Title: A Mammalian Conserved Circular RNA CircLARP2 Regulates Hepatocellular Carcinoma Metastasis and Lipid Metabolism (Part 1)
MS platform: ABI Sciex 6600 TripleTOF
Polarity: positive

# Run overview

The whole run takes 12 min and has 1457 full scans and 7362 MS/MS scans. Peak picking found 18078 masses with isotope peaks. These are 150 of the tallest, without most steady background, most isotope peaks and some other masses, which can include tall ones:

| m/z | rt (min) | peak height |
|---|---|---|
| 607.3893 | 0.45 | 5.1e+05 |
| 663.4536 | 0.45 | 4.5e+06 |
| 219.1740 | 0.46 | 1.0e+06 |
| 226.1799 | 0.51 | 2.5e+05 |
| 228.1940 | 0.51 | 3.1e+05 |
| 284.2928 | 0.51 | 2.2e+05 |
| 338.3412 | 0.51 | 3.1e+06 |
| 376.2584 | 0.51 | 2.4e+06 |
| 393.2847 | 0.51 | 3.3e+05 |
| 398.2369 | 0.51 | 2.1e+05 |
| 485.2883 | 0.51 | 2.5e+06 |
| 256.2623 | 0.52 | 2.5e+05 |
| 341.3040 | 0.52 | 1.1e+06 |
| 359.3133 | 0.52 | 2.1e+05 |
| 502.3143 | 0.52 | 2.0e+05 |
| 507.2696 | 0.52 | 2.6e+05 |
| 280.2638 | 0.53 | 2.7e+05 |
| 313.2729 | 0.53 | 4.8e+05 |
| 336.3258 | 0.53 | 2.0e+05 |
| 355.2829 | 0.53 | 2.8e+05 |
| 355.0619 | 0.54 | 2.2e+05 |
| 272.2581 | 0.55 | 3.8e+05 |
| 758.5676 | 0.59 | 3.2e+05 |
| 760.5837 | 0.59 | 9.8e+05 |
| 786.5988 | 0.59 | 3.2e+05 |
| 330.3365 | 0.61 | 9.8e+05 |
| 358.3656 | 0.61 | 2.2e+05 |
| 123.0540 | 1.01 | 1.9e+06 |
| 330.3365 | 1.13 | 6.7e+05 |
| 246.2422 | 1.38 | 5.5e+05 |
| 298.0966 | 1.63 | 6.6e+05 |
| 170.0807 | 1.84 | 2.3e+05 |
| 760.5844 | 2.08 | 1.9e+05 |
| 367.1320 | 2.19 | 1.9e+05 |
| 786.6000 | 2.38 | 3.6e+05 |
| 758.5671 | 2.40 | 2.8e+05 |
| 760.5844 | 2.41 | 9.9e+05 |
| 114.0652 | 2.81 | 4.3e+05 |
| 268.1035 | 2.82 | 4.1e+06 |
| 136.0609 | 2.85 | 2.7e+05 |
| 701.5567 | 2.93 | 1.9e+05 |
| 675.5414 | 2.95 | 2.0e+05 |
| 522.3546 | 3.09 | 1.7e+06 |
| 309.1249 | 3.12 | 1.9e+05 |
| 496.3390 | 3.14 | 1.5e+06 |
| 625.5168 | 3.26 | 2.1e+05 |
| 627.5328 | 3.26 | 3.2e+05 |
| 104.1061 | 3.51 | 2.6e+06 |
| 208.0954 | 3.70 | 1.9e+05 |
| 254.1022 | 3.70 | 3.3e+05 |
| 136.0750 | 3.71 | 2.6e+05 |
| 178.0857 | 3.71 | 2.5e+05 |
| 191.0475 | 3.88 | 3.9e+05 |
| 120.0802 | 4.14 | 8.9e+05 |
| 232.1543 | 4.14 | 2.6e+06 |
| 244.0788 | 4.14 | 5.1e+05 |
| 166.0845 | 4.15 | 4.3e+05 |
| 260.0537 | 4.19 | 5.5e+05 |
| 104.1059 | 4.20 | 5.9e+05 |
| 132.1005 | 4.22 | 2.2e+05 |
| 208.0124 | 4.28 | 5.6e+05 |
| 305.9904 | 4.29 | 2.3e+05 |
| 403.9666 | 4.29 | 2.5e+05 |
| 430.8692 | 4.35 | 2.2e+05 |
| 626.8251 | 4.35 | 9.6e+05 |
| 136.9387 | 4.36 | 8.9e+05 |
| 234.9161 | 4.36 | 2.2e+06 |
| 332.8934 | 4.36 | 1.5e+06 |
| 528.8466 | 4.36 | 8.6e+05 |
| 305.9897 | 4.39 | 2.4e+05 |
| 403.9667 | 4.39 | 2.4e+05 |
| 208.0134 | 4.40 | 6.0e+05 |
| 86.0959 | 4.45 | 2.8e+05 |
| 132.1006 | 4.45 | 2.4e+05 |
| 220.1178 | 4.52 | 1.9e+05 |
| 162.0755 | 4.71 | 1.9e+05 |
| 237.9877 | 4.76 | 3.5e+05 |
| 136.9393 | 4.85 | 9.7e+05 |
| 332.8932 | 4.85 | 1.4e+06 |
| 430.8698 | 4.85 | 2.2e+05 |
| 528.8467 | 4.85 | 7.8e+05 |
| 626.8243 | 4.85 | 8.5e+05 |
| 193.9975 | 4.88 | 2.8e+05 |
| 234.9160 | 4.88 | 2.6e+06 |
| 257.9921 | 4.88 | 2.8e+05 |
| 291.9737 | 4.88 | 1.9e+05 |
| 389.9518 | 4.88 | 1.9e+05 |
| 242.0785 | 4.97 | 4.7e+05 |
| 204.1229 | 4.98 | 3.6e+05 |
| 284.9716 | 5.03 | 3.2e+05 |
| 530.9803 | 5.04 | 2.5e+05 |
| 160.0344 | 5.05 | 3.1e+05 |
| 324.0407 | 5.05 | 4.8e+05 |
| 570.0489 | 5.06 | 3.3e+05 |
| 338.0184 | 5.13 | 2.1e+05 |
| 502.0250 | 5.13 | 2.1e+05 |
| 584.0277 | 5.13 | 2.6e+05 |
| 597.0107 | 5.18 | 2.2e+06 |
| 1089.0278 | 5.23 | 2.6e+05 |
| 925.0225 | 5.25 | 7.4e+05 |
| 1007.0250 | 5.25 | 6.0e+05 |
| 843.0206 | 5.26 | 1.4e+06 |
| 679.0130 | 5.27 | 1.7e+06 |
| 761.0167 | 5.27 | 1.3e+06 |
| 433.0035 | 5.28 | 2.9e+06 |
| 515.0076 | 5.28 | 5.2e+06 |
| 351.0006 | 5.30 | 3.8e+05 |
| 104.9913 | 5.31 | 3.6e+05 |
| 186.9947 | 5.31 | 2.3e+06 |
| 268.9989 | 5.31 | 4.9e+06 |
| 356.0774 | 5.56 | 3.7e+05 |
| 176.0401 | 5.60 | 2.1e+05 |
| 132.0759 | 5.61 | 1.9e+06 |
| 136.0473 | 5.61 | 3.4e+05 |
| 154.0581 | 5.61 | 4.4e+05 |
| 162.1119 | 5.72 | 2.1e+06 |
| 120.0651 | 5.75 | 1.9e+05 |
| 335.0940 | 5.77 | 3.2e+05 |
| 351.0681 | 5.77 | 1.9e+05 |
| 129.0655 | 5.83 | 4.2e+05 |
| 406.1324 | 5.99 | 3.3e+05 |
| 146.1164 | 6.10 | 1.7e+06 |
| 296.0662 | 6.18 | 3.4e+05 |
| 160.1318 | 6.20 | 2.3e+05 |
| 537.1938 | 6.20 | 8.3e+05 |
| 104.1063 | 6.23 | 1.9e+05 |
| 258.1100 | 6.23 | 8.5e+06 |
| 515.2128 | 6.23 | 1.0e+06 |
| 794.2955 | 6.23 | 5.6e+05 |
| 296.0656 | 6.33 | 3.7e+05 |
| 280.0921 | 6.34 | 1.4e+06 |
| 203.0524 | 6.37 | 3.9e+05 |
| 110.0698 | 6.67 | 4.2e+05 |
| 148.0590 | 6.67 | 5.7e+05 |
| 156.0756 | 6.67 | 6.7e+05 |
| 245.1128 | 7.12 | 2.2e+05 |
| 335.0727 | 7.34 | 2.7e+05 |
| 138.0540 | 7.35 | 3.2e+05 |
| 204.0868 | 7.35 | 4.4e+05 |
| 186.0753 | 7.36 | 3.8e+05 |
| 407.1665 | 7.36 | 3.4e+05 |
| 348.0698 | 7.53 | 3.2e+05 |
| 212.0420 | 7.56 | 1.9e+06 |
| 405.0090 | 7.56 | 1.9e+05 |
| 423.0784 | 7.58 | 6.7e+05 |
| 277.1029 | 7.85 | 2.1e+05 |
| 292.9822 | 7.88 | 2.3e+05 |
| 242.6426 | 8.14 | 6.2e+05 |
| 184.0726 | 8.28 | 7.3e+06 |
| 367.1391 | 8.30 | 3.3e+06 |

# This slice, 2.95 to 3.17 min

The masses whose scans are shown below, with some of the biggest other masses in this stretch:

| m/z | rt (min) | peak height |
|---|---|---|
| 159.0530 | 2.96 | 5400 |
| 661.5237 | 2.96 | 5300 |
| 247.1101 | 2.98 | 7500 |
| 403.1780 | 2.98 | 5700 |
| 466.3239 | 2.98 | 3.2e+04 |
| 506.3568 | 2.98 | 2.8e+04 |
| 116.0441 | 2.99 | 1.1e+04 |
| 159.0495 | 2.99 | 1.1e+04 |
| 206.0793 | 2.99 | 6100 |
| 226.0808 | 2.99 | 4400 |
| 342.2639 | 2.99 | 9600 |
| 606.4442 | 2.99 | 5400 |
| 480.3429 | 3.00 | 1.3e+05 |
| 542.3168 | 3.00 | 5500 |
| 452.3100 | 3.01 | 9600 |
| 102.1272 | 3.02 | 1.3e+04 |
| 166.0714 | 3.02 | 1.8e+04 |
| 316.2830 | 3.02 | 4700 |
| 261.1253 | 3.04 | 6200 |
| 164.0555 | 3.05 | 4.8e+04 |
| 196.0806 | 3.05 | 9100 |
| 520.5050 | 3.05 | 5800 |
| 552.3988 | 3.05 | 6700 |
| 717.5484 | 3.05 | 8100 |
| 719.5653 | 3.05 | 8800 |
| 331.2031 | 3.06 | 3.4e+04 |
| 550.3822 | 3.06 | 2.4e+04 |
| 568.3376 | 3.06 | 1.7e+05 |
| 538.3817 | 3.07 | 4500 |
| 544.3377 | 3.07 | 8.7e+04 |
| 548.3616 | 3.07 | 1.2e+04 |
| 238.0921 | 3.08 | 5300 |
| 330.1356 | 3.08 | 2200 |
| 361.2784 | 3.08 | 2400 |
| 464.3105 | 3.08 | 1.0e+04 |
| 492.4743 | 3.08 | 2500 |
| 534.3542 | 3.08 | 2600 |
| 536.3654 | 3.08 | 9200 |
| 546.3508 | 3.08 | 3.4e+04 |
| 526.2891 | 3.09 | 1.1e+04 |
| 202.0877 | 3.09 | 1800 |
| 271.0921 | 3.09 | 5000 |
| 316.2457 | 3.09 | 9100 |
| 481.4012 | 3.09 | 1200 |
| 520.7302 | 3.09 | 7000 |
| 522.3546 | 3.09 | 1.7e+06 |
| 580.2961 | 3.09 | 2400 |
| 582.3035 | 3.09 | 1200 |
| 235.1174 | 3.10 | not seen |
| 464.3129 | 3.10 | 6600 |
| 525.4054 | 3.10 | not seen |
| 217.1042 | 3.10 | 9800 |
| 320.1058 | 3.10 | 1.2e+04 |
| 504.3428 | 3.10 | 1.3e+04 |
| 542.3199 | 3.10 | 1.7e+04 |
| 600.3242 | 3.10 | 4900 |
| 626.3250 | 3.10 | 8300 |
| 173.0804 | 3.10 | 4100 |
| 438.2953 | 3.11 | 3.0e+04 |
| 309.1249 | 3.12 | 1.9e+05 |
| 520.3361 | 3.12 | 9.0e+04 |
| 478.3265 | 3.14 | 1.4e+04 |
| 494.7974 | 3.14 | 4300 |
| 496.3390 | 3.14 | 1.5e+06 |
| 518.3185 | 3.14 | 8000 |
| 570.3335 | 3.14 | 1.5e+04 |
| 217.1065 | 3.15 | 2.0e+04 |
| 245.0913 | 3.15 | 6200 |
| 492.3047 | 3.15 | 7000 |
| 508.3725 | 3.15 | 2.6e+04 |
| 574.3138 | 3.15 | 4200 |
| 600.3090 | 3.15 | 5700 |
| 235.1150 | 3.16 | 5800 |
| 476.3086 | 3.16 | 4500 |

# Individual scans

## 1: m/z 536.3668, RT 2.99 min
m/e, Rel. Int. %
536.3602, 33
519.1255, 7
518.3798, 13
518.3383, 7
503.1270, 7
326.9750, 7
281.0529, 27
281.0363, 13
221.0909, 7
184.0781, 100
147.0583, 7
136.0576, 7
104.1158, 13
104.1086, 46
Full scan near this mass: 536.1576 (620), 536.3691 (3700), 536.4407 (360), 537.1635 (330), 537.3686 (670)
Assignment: Composition C27H55NO7P+; not identified further. A better scan would help confirm this. Some main peaks are unassigned, so the spectrum may be mixed.

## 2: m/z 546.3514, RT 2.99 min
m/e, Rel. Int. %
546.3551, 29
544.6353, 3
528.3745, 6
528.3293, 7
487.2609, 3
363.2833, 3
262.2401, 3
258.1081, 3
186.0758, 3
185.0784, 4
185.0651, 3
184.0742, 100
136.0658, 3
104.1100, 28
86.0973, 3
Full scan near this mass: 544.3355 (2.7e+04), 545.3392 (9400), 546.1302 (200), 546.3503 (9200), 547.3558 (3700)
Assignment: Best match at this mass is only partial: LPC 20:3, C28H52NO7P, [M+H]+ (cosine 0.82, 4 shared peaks).

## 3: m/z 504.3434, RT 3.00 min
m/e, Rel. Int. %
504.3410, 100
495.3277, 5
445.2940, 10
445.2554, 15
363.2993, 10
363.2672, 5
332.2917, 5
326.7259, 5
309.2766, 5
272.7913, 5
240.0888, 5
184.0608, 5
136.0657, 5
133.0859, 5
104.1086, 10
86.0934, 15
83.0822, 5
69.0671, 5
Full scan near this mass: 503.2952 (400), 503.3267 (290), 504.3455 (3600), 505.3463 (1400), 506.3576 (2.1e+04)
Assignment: Ion formula probably C24H52NNaO6P+. A better scan would help confirm this.

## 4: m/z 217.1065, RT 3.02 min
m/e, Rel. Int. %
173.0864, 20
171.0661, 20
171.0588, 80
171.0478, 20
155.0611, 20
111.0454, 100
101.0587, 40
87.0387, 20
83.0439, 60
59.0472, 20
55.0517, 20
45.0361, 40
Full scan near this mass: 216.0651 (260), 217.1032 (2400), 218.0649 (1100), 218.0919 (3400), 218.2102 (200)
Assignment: Ion formula probably C10H17O5+. A better scan would help confirm this. Some main peaks are unassigned, so the spectrum may be mixed.

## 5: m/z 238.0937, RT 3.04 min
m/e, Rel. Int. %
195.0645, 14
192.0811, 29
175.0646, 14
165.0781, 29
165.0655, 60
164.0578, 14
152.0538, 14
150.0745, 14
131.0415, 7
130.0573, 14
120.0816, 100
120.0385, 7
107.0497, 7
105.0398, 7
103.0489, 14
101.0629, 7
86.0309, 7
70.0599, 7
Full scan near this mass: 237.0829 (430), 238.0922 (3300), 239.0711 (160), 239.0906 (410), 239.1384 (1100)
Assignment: Low-mass fragments fit 103.0489 C3H7N2O2+. Candidate ion formulas, none certain: C9H12N5O3+, score 0.60. If right, neutral C9H11N5O3, [M+H]+.

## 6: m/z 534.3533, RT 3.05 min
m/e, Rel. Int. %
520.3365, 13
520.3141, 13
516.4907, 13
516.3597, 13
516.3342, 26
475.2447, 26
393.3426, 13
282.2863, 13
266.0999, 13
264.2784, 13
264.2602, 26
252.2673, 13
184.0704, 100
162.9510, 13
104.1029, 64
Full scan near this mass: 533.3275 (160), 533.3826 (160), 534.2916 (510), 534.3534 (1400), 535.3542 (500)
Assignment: Ion formula probably C27H53NO7P+.

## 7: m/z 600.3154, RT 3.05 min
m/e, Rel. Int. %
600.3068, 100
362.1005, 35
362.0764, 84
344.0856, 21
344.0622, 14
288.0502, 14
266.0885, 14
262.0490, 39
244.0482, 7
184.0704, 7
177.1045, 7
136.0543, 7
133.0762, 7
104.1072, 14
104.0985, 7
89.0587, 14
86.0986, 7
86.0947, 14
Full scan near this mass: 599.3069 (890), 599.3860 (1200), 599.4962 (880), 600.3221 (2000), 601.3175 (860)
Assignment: Low-mass fragments fit 104.1072 C5H14NO+, 89.0587 C4H9O2+, 86.0947 C5H12N+. Possible markers: 104.1072 (choline), 89.0587 (polyethylene glycol unit).

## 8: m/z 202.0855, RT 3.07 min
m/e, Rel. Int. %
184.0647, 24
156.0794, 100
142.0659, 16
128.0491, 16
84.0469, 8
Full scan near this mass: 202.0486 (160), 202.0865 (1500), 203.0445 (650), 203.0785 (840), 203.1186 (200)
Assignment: Tentatively 3-quinolin-2-ylpropanoic acid, O=C(O)CCc1ccc2ccccc2n1 (C12H11NO2, [M+H]+). A better scan would help confirm this.
Peak assignments:
  m/z 156.0794 C11H10N+ (loss of CH2O2)
  m/z 142.0659 C10H8N+ (loss of C2H4O2)
  m/z 128.0491 C9H6N+ (loss of C3H6O2)
Ranked candidates for C12H11NO2 [M+H]+:
  3-quinolin-2-ylpropanoic acid, O=C(O)CCc1ccc2ccccc2n1 0.67
  none of these 0.33

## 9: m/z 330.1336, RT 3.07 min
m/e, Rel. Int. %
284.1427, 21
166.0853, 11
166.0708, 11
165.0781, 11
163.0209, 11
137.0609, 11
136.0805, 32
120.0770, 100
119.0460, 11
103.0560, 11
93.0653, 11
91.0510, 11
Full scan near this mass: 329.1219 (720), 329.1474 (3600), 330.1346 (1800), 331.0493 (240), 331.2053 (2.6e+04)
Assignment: Ion formula probably C18H20NO5+.
Peak assignments:
  m/z 166.0853 C9H12NO2+ (loss of C9H8O3)
  m/z 166.0708 C5H12NO5+ (loss of C13H8)
  m/z 137.0609 C8H9O2+ (loss of C10H11NO3)

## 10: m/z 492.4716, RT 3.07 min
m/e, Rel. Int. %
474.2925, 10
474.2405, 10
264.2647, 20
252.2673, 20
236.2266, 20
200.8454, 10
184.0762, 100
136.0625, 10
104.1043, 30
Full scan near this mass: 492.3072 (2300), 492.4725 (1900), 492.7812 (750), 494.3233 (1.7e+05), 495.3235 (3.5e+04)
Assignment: Candidate ion formulas, none certain: C32H62NO2+, score 0.22. The spectrum may be mixed.

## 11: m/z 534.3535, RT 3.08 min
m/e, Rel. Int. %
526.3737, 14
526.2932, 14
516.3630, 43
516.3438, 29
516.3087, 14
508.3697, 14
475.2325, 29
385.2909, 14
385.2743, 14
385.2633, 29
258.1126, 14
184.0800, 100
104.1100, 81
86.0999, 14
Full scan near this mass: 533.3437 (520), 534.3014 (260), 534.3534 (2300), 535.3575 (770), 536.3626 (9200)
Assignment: Ion formula probably C27H53NO7P+. A better scan would help confirm this.

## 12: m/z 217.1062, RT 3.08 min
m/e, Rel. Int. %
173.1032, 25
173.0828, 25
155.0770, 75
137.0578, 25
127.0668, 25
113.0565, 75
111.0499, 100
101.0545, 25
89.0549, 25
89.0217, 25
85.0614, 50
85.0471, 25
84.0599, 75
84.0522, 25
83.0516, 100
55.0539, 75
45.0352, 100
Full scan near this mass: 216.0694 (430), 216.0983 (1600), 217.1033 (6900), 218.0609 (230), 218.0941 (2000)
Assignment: Ion formula probably C10H17O5+. A better scan would help confirm this. Some main peaks are unassigned, so the spectrum may be mixed.

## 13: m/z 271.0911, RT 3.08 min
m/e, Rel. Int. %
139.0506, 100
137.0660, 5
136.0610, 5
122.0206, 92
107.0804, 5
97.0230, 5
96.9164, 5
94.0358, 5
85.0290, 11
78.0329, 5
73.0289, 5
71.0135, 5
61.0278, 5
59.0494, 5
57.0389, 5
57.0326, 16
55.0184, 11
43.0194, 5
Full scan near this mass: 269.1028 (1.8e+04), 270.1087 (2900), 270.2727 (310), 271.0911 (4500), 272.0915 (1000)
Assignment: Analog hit: Nicotinamide riboside | NC(=O)c1ccc[n+](C2OC(CO)C(O)C2O)c1 | [M]+ | delta +15.9949 | +O. Ion formula C11H15N2O6+. Suggests an extra oxygen (hydroxylated or oxidized form). The scaffold is a hypothesis.
Peak assignments:
  m/z 139.0506 C6H7N2O2+ (loss of C5H8O4)
  m/z 85.0290 C4H5O2+ (loss of C7H10N2O4)
  m/z 78.0329 C5H4N+ (loss of C6H11NO6)
  m/z 73.0289 C3H5O2+ (loss of C8H10N2O4)
  m/z 71.0135 C3H3O2+
  m/z 61.0278 C2H5O2+
  m/z 57.0326 C3H5O+
  m/z 55.0184 C3H3O+

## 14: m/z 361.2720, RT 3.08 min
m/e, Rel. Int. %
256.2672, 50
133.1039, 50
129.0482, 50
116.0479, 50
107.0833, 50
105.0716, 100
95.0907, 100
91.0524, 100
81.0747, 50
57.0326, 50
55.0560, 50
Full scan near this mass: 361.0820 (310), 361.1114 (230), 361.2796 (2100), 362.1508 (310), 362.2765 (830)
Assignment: Ion formula probably C21H38NaO3+. Some main peaks are unassigned, so the spectrum may be mixed.

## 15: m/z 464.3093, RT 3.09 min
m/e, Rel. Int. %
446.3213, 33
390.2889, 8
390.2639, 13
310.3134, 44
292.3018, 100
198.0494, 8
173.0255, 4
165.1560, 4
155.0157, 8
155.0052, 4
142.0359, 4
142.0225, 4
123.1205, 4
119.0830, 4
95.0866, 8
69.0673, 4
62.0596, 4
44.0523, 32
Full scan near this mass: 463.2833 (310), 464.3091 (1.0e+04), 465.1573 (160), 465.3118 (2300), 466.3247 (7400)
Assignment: Ion formula probably C23H47NO6P+. A better scan would help confirm this.

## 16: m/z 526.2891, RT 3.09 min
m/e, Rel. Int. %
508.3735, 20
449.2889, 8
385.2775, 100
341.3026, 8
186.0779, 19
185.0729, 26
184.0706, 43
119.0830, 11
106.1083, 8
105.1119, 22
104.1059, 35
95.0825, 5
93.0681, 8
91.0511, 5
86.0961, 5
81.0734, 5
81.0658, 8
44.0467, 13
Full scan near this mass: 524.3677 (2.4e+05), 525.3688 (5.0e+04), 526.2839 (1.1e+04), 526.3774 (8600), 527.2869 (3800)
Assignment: Composition C27H45NO7P+; not identified further. Likely class: Glycerophospholipids.
Peak assignments:
  m/z 341.3026 C21H41O3+ (loss of C6H4NO4P)
  m/z 104.1059 C5H14NO+
  m/z 86.0961 C5H12N+

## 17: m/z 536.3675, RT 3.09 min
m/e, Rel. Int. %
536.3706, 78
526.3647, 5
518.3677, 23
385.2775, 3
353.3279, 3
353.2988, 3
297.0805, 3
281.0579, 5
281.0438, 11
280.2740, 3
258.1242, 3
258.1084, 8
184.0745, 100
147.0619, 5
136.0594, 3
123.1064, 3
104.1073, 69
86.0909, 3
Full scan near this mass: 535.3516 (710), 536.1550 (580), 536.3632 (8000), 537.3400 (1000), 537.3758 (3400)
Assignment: Level 3: LPC 19:1 | C27H54NO7P | [M+H]+.
Peak assignments:
  m/z 536.3706 precursor
  m/z 258.1084 C8H21NO6P+
  m/z 104.1073 C5H14NO+

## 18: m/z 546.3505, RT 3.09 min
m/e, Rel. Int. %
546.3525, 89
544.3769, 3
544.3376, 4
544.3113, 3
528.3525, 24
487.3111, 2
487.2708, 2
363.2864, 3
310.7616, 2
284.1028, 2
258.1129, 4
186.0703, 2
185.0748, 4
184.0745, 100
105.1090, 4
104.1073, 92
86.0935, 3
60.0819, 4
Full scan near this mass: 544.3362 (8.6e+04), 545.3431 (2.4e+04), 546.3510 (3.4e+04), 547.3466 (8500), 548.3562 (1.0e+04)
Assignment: Probably LPC 20:4, C28H50NO7P, as [M+H]+. The selected precursor is its M+2 isotope peak.

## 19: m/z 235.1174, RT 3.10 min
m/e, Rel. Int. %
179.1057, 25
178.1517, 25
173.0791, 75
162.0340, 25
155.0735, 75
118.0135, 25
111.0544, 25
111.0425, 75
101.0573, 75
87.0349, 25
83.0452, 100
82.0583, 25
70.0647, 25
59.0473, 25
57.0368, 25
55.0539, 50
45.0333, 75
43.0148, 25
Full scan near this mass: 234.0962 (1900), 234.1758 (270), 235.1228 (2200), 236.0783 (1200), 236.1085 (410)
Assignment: Losses from the precursor: C6H12O6 to 55.0539. Low-mass fragments fit 70.0647 C4H8N+, 55.0539 C4H7+, 45.0333 C2H5O+. Possible markers: 70.0647 (proline immonium).

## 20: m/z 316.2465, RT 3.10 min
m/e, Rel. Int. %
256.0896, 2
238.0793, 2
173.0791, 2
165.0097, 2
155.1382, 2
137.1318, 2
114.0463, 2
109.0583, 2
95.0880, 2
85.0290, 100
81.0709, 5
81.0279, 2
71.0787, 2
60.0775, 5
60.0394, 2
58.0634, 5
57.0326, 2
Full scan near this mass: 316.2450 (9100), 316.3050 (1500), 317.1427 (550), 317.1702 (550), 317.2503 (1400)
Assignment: Composition C17H34NO4+; not identified further. Likely class: Fatty Acyls.
Peak assignments:
  m/z 85.0290 C4H5O2+
  m/z 81.0709 C6H9+

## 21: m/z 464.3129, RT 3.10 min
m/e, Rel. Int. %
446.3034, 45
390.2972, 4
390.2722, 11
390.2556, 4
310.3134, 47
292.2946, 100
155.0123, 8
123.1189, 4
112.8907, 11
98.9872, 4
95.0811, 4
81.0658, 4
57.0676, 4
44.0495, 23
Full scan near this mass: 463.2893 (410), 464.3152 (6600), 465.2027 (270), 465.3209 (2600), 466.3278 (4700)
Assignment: Ion formula probably C23H47NO6P+. A better scan would help confirm this.

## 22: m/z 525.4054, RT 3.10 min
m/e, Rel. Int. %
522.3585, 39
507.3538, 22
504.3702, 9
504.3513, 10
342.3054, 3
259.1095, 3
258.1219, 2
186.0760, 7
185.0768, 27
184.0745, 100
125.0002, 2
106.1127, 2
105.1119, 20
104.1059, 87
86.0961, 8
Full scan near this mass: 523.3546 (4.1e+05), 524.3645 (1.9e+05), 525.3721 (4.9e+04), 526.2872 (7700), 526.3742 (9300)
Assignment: Low-mass fragments fit 104.1059 C5H14NO+, 86.0961 C5H12N+. Possible markers: 104.1059 (choline).

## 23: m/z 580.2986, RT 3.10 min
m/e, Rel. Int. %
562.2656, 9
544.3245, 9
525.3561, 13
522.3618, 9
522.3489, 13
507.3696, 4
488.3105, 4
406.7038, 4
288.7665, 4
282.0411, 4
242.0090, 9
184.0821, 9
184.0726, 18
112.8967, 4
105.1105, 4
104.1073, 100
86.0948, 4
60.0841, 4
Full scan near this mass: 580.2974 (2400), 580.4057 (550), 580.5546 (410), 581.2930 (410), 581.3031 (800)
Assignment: Low-mass fragments fit 104.1073 C5H14NO+. Possible markers: 104.1073 (choline). Candidate ion formulas, none certain: C26H46NO13+, score 0.43.

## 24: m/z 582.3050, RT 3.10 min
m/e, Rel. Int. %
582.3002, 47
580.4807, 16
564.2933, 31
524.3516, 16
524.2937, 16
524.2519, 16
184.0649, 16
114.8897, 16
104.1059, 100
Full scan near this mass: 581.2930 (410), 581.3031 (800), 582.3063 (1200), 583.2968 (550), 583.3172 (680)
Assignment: Losses from the precursor: H2O to 564.2933. Low-mass fragments fit 104.1059 C5H14NO+. Possible markers: 104.1059 (choline).

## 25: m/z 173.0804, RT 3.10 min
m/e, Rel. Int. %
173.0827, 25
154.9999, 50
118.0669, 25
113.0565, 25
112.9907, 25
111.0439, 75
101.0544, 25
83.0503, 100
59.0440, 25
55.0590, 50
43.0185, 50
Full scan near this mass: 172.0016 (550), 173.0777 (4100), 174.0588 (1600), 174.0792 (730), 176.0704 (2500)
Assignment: [M+H]+ of C8H12O4; a weak lead is 3,4-dimethoxy-5-hydroxybenzaldehyde, COC(=CO)C(=CCC=O)OC or something close to it.
Peak assignments:
  m/z 173.0827 precursor
  m/z 111.0439 C6H7O2+ (loss of C2H6O2)
  m/z 83.0503 C5H7O+ (loss of C3H6O3)
  m/z 43.0185 C2H3O+ (loss of C6H10O3)
Ranked candidates for C8H12O4 [M+H]+:
  3,4-dimethoxy-5-hydroxybenzaldehyde, COC(=CO)C(=CCC=O)OC 0.38
  3-(methoxymethoxy)-2-methyl-2,3-dihydropyran-6-one, COCOC1C=CC(=O)OC1C 0.04
  none of these 0.58

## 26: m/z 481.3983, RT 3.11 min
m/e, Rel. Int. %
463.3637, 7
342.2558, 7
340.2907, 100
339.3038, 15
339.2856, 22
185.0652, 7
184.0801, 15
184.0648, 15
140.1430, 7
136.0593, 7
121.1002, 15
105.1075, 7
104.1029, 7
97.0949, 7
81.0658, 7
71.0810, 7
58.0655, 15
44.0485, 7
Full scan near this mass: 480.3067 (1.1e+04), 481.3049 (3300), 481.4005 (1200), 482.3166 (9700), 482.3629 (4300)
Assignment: Low-mass fragments fit 140.1430 C9H18N+, 58.0655 C3H8N+, 44.0485 C2H6N+. The spectrum may be mixed.

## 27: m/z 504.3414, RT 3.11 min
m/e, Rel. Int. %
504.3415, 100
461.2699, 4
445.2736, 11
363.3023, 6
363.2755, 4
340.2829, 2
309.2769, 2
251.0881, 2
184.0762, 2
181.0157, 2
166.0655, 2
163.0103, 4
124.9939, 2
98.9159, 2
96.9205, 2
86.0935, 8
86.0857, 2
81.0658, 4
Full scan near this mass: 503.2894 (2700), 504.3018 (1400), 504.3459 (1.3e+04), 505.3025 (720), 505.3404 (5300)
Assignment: Ion formula probably C24H52NNaO6P+. A better scan would help confirm this.

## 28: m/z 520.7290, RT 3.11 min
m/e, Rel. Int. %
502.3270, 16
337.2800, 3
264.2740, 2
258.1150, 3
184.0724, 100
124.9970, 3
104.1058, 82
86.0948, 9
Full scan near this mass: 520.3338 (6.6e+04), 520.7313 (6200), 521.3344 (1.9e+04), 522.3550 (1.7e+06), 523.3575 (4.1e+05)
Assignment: Low-mass fragments fit 104.1058 C5H14NO+, 86.0948 C5H12N+. Possible markers: 104.1058 (choline). The spectrum may be mixed.

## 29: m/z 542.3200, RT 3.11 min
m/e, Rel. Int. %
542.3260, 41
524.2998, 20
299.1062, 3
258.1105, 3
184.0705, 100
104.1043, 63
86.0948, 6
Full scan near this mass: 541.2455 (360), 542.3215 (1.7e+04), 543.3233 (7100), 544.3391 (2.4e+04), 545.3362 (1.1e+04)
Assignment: Composition C26H50NNaO7P+; not identified further. This ion alone may not settle the call.
Peak assignments:
  m/z 542.3260 precursor
  m/z 86.0948 C5H12N+

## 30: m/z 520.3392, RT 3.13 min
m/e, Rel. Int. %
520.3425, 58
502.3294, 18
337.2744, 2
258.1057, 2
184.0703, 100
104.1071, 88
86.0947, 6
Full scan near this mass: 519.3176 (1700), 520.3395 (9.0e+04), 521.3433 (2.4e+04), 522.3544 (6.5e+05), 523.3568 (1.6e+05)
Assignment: Lipid LPC 18:2 (C26H50NO7P, [M+H]+), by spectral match. The chain is known only by its carbons and double bonds.
Peak assignments:
  m/z 520.3425 precursor
  m/z 502.3294 C26H49NO6P+ (loss of H2O)
  m/z 337.2744 C21H37O3+ (loss of C5H14NO4P)
  m/z 104.1071 C5H14NO+

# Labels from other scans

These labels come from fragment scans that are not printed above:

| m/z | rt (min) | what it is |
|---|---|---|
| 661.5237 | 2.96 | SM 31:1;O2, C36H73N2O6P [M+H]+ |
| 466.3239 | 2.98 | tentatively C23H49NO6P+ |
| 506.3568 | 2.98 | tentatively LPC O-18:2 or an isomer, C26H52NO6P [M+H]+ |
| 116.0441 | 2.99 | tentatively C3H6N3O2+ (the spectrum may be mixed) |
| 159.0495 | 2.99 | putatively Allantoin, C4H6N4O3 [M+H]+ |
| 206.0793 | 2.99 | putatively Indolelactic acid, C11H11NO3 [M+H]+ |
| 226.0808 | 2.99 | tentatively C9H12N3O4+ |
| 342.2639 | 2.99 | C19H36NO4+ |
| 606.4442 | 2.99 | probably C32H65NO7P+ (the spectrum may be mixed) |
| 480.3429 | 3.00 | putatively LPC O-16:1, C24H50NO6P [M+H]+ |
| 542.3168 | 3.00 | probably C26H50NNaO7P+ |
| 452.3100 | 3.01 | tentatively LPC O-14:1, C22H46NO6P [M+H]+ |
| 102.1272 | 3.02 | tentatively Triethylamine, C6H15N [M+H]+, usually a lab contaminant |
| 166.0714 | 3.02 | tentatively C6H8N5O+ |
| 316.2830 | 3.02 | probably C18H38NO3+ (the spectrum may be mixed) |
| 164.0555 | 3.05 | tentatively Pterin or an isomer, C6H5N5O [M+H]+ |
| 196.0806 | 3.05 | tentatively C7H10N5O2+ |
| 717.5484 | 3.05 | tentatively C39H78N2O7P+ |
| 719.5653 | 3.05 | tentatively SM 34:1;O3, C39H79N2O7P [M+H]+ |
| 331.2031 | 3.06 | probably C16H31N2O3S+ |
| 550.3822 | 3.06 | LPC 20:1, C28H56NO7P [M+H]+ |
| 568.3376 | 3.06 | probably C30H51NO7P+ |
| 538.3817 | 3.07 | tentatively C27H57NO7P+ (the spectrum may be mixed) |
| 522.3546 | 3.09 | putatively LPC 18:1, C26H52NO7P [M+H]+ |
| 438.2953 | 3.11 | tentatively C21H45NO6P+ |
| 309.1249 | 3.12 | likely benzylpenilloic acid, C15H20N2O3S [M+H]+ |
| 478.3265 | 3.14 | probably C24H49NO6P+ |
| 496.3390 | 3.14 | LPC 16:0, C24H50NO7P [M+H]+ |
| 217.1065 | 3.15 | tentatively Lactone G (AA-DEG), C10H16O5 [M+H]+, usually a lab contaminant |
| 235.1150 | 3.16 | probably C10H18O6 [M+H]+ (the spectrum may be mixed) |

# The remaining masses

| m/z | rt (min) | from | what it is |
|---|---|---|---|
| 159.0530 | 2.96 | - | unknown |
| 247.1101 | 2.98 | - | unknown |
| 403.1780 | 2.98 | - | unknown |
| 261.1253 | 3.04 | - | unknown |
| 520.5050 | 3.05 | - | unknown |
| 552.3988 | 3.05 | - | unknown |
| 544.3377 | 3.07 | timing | probably [M+Na]+ of the molecule that gives 522.3546 (putatively LPC 18:1) |
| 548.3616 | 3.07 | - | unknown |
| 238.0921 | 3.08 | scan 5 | unknown |
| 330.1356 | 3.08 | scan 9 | tentatively C18H20NO5+ |
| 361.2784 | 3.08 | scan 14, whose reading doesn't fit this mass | unknown |
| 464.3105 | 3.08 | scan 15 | tentatively C23H47NO6P+ |
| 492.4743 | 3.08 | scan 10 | unknown |
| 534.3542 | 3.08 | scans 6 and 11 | tentatively C27H53NO7P+ |
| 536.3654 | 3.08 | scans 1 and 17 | LPC 19:1, C27H54NO7P [M+H]+ |
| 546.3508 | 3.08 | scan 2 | unknown |
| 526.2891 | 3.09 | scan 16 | C27H45NO7P+ |
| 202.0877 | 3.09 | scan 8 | tentatively 3-quinolin-2-ylpropanoic acid, C12H11NO2 [M+H]+ |
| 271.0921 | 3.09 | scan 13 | C11H15N2O6+ |
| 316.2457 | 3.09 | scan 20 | C17H34NO4+ |
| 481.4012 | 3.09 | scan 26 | unknown |
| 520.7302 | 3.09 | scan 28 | unknown |
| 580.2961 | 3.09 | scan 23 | unknown |
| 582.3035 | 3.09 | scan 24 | unknown |
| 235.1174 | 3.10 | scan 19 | unknown |
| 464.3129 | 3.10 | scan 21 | tentatively C23H47NO6P+ |
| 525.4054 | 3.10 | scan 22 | unknown |
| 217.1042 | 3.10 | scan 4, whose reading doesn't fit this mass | unknown |
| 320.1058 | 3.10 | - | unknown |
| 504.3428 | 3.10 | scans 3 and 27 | tentatively C24H52NNaO6P+ |
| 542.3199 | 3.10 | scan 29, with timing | probably [M+Na]+ of the molecule that gives 520.3361 (putatively LPC 18:2) |
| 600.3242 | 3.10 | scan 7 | unknown |
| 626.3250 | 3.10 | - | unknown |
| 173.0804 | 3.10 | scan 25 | tentatively 3,4-dimethoxy-5-hydroxybenzaldehyde or an isomer, C8H12O4 [M+H]+ |
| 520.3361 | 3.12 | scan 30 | putatively LPC 18:2, C26H50NO7P [M+H]+ |
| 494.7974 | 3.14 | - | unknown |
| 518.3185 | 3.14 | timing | probably [M+Na]+ of the molecule that gives 496.3390 (LPC 16:0) |
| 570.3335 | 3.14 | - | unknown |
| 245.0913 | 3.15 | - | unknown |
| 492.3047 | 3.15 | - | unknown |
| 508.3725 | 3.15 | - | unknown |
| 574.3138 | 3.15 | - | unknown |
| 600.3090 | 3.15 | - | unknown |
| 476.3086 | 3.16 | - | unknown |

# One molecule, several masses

- At 3.09 min, 2 masses probably come from one molecule, putatively LPC 18:1 (C26H52NO7P): 522.3546 [M+H]+ and 544.3377 [M+Na]+.
- At 3.12 min, 2 masses probably come from one molecule, putatively LPC 18:2 (C26H50NO7P): 520.3361 [M+H]+ and 542.3199 [M+Na]+.
- At 3.14 min, 2 masses probably come from one molecule, LPC 16:0 (C24H50NO7P): 496.3390 [M+H]+ and 518.3185 [M+Na]+.